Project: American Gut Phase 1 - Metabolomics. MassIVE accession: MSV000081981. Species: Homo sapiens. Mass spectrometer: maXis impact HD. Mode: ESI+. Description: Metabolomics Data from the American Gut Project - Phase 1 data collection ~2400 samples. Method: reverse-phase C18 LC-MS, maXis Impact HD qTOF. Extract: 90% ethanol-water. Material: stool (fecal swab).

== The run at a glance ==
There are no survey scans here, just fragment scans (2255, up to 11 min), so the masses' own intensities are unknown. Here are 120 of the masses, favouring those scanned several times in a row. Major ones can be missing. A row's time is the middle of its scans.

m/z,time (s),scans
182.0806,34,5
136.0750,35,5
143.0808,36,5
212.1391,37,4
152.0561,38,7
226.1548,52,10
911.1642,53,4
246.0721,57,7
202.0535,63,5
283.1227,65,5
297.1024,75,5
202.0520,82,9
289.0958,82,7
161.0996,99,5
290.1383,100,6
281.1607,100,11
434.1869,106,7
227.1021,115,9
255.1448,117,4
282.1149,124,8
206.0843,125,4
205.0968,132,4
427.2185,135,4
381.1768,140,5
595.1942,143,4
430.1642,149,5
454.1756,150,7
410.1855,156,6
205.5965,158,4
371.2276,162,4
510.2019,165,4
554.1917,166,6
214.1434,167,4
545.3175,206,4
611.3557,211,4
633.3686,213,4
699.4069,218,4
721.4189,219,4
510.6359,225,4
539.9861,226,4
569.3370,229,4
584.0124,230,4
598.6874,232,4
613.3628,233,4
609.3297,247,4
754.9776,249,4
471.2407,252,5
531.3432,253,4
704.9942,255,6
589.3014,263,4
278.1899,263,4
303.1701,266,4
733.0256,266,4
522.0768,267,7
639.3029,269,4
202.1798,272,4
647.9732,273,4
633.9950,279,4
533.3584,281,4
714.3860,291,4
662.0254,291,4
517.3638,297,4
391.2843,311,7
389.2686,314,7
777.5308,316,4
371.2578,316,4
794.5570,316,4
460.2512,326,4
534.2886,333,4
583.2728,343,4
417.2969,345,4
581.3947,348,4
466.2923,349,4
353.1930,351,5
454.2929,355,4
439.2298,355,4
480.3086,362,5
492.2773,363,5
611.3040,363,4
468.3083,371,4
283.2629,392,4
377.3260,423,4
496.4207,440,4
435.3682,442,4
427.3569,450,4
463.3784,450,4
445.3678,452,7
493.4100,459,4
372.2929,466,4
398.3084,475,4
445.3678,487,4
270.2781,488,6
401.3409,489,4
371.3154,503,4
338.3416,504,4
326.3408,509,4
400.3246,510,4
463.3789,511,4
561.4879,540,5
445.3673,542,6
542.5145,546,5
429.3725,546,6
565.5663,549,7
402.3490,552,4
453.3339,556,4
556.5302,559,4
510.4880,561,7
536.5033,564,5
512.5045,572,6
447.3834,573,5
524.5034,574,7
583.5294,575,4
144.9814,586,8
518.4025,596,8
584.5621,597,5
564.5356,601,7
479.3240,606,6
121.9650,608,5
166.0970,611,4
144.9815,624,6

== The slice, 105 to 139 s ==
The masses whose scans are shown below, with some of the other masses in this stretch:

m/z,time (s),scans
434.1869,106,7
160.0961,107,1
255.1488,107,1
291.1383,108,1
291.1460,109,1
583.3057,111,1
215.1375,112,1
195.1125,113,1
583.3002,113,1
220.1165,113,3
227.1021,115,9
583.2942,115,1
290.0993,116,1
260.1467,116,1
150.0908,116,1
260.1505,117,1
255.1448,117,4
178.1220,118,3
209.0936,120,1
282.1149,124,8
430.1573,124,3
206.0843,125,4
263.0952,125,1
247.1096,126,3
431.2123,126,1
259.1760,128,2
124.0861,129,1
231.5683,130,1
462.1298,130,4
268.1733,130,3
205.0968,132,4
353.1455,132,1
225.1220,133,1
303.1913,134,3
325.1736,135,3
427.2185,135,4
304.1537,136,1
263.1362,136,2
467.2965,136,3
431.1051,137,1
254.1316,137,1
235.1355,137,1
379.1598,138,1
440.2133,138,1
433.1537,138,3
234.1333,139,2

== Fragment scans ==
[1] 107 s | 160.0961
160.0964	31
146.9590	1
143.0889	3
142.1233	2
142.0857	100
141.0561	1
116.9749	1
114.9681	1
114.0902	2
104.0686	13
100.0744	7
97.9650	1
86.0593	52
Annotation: Likely formula C7H13NO3 ([M+H]+, ion C7H14NO3+). Estimated probability 0.94.
Candidates for C7H13NO3 [M+H]+, with the chance of each: 3-(propanoylamino)butanoic acid, CCC(=O)NC(C)CC(=O)O, p=9%; 2-methyl-3-(propanoylamino)propanoic acid, CCC(=O)NCC(C)C(=O)O, p=5%; something else, p=86%

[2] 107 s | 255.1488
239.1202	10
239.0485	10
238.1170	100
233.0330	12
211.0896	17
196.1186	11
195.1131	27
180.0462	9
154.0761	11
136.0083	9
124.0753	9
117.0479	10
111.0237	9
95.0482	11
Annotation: Fragment formulas: 124.0753 C7H10NO+, 95.0482 C6H7O+. Best ion formula, uncertain: C16H19N2O+. Much of the strong signal is not assigned to this ion.

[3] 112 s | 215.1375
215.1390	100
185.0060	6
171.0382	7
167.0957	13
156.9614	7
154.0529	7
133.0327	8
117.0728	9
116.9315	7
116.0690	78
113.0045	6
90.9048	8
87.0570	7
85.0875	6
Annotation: Best ion formula, uncertain: C10H19N2O3+. This scan alone may not settle the call.

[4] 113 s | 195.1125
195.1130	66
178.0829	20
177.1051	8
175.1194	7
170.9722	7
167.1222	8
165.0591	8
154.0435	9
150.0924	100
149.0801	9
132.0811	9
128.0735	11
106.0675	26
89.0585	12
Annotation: Likely formula C10H14N2O2 ([M+H]+, ion C10H15N2O2+).

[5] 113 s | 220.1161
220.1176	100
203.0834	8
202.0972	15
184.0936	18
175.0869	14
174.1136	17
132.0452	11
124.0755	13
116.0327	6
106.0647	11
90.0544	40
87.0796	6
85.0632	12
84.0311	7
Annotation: Neutral losses: 2 H2O to 184.0936. Ion formula C9H18NO5+; adduct and structure open. This scan alone may not settle the call.

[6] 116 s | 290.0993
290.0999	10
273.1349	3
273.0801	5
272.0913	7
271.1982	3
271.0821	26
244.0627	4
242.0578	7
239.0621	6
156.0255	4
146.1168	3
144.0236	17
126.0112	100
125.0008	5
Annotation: Ranked ion formulas (unconfirmed): C11H20N3O2S2+, score 0.10. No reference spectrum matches.

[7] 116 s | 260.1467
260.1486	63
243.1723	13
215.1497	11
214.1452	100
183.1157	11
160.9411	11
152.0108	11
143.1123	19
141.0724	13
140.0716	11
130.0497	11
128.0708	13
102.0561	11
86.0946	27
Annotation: Formula: undetermined. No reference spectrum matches.

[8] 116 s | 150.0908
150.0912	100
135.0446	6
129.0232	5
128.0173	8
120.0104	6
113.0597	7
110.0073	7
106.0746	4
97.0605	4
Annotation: Best ion formula, uncertain: C9H12NO+. Possibly formed in the source.

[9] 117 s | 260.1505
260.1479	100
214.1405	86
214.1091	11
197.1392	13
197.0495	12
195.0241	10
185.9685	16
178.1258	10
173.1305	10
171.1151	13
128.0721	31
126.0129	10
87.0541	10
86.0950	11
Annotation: Neutral losses: C2H6O to 214.1091. Small ions: 87.0541 C3H7N2O+. Formula: undetermined. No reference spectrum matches.

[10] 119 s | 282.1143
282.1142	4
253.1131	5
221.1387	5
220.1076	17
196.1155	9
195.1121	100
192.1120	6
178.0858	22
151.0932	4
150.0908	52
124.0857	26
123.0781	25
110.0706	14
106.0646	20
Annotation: Small ions: 106.0646 C7H8N+. Formula: undetermined. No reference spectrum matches.

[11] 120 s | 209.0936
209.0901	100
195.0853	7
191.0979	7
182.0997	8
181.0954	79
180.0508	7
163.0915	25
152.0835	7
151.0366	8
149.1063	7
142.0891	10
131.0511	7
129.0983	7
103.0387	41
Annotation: Small ions: 103.0387 C4H7O3+. Formula: undetermined. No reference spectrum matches.

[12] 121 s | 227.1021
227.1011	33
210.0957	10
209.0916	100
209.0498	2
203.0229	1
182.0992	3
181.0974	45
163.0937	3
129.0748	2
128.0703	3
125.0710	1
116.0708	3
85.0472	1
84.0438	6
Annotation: Neutral losses: H2O to 209.0916, CH2O2 to 181.0974. Tentatively Cyclo(Pro-Glu), O=C(O)CCC1NC(=O)C2CCCN2C1=O or a related isomer (C10H14N2O4, [M+H]+). This scan alone may not settle the call. Estimated probability 0.54.

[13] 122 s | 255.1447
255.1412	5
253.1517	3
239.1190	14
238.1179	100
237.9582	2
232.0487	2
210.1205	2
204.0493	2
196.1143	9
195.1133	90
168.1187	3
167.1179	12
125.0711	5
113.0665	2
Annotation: Neutral losses: NH3 to 238.1179. Assigned ions: 238.1179 C11H16N3O3+, 195.1133 C10H15N2O2+, 167.1179 C9H15N2O+, 125.0711 C6H9N2O+. Likely formula C11H18N4O3 ([M+H]+, ion C11H19N4O3+). Estimated probability 0.77.
Candidates for C11H18N4O3 [M+H]+, with the chance of each: NC(=O)NCCCC1NC(=O)C2CCCN2C1=O (in silico), p=22%; something else, p=78%

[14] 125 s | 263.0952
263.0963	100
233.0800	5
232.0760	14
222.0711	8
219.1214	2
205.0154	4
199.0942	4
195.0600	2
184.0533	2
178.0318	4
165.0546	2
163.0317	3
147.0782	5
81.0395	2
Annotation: Best ion formula, uncertain: C12H15N4OS+. This scan alone may not settle the call.

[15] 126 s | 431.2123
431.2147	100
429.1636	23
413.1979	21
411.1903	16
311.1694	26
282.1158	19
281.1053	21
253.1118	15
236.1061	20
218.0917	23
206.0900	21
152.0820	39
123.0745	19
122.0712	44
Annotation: Best ion formula, uncertain: C18H31N4O8+. This scan alone may not settle the call. Estimated probability 0.61.

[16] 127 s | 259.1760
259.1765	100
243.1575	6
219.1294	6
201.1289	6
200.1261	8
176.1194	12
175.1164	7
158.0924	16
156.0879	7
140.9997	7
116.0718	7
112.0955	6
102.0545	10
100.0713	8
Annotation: Best ion formula, uncertain: C11H23N4O3+. This scan alone may not settle the call.

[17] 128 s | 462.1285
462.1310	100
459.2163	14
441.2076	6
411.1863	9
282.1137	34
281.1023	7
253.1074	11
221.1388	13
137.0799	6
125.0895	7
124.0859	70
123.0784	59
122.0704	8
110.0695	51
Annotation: Small ions: 124.0859 C6H10N3+, 122.0704 C6H8N3+. Formula: undetermined. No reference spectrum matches.

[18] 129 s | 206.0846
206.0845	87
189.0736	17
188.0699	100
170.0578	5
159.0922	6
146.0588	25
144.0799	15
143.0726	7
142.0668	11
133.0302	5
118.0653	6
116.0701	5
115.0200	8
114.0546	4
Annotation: Ion formula C8H16NO3S+; adduct and structure open. This scan alone may not settle the call. Much of the strong signal is not assigned to this ion.

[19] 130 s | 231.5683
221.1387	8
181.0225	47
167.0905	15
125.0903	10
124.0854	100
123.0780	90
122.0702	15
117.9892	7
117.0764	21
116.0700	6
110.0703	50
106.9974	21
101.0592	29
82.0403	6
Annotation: Formula: undetermined. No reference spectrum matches.

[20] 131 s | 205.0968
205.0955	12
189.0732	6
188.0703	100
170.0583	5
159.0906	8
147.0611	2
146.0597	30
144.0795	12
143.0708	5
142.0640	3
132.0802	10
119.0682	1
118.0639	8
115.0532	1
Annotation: Losses: H3N (ammonia) to 188.0703. Tryptophan, C11H12N2O2, [M+H]+, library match (level 2). SMILES NC(Cc1c[nH]c2ccccc12)C(=O)O Alternative with the same formula: O=C(O)CNCc1c[nH]c2ccccc12. Class: Indoles and derivatives.

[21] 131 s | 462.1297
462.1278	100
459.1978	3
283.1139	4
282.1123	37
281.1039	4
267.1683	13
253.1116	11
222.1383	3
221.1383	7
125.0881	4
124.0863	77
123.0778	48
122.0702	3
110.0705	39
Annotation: Small ions: 124.0863 C6H10N3+, 110.0705 C5H8N3+. Often a marker: 110.0705 (histidine immonium); isomers are possible. Formula: undetermined. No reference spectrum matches.

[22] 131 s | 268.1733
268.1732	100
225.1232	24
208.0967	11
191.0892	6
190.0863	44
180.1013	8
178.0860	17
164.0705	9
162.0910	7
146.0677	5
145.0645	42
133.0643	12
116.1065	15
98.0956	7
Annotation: Small ions: 98.0956 C6H12N+. Formula: undetermined. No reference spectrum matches.

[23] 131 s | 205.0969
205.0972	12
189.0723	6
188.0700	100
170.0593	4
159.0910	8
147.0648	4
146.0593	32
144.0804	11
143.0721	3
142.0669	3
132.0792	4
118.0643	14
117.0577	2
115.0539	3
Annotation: Losses: H3N (ammonia) to 188.0700, CH2O2 (formic acid (or H2O + CO)) to 159.0910. Marker ions: 159.0910 tryptophan immonium. Putatively Tryptophan (C11H12N2O2, [M+H]+): NC(Cc1c[nH]c2ccccc12)C(=O)O The isomer O=C(O)CNCc1c[nH]c2ccccc12 fits about as well. Compound class: Organoheterocyclic compounds > Indoles and derivatives.

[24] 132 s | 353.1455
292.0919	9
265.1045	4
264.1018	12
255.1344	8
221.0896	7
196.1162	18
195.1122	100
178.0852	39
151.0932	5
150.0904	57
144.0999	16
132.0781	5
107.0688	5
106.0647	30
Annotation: Assigned product ions: 195.1122 C10H15N2O2+, 150.0904 C9H12NO+. Likely formula C15H20N4O6 ([M+H]+, ion C15H21N4O6+). Estimated probability 0.80.

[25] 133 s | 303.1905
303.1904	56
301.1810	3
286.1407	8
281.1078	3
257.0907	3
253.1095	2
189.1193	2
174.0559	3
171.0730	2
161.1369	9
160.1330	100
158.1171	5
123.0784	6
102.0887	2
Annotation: Assigned product ions: 160.1330 C8H18NO2+, 158.1171 C8H16NO2+. Likely formula C14H26N2O5 ([M+H]+, ion C14H27N2O5+). Estimated probability 0.79. Class: Carboxylic acids and derivatives.

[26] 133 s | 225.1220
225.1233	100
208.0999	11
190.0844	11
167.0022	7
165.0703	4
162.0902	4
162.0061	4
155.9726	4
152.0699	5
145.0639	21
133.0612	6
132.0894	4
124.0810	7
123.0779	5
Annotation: Neutral losses: H2O + NH3 to 190.0844. Best ion formula, uncertain: C11H17N2O3+. This scan alone may not settle the call.

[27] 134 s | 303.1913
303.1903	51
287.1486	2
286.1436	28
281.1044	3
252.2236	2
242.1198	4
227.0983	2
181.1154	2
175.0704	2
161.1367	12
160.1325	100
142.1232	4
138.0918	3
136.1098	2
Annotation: Likely formula C14H26N2O5 ([M+H]+, ion C14H27N2O5+). This scan alone may not settle the call. Estimated probability 0.74.

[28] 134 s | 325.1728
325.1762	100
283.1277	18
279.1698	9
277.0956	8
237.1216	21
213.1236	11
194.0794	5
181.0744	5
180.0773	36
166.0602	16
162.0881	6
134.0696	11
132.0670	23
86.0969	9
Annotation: Comes out with scan 25, and together they fit one molecule, C14H26N2O5, as [M+H]+ there and [M+Na]+ here. Without that clue: Small ions: 86.0969 C5H12N+. Often a marker: 86.0969 (leucine or isoleucine immonium); isomers are possible. Formula: undetermined. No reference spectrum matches.

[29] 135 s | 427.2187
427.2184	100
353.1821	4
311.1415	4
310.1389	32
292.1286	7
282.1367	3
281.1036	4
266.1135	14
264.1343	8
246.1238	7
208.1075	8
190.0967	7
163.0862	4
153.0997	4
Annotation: Ranked ion formulas (unconfirmed): C19H31N4O7+, score 0.22. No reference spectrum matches.

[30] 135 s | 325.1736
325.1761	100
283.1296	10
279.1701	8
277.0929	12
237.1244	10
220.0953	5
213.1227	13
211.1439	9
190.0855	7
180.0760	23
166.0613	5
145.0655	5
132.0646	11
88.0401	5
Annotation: Elutes with scan 25, and the two masses fit one molecule, C14H26N2O5, as [M+H]+ there and [M+Na]+ here. Going by this scan only: Best ion formula, uncertain: C16H25N2O5+. This scan alone may not settle the call. Estimated probability 0.69.

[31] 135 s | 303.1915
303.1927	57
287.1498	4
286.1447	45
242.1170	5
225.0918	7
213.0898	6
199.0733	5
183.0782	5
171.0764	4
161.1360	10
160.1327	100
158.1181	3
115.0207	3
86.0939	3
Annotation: Likely formula C14H26N2O5 ([M+H]+, ion C14H27N2O5+). This scan alone may not settle the call. Estimated probability 0.74.

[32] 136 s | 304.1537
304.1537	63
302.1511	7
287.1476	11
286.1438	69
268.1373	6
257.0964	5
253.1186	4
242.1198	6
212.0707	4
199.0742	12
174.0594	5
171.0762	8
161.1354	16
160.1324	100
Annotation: Neutral losses: H2O to 286.1438. Peaks explained: 286.1438 C17H20NO3+, 199.0742 C13H11O2+. Likely formula C17H21NO4 ([M+H]+, ion C17H22NO4+).

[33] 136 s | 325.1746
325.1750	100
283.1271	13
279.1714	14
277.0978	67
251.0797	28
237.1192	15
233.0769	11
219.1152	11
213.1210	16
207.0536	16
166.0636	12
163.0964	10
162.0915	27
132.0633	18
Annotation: Appears at about the same time as scan 25, and the two masses fit one molecule, C14H26N2O5, as [M+H]+ there and [M+Na]+ here. Without that clue: Neutral losses: C3H6 to 283.1271. Best ion formula, uncertain: C16H25N2O5+. This scan alone may not settle the call.

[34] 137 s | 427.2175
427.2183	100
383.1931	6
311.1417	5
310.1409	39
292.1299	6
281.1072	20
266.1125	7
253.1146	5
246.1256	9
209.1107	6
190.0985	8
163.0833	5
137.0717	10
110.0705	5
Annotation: Small ions: 110.0705 C5H8N3+. Formula: undetermined. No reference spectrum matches.

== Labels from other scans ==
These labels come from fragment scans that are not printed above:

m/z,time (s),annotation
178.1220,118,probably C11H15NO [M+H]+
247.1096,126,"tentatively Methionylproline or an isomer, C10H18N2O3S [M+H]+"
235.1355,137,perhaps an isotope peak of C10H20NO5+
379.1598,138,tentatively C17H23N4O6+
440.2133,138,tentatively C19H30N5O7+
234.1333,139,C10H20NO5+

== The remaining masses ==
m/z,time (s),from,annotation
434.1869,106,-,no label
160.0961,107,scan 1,probably C7H13NO3 [M+H]+
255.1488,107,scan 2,tentatively C16H19N2O+ (the spectrum may be mixed)
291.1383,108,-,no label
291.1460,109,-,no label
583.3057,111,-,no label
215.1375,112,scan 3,tentatively C10H19N2O3+
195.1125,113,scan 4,probably C10H14N2O2 [M+H]+
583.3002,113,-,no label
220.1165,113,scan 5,probably C9H18NO5+
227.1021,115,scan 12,"tentatively Cyclo(Pro-Glu) or an isomer, C10H14N2O4 [M+H]+"
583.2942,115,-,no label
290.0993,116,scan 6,no label
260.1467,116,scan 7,no label
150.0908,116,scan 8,tentatively C9H12NO+
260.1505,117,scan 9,no label
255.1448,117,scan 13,probably C11H18N4O3 [M+H]+
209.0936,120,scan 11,no label
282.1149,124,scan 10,no label
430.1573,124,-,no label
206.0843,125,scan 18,probably C8H16NO3S+ (the spectrum may be mixed)
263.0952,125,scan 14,tentatively C12H15N4OS+
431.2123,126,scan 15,tentatively C18H31N4O8+
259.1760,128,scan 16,tentatively C11H23N4O3+
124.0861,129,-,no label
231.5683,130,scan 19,no label
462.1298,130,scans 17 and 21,no label
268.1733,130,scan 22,no label
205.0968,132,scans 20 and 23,"putatively Tryptophan or an isomer, C11H12N2O2 [M+H]+"
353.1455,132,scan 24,probably C15H20N4O6 [M+H]+
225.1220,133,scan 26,tentatively C11H17N2O3+
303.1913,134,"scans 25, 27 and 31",probably C14H26N2O5 [M+H]+
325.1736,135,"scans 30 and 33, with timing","tentatively C16H25N2O5+, though it may just be [M+Na]+ of the molecule that gives 303.1913 (C14H26N2O5)"
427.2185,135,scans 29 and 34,no label
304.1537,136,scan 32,probably C17H21NO4 [M+H]+
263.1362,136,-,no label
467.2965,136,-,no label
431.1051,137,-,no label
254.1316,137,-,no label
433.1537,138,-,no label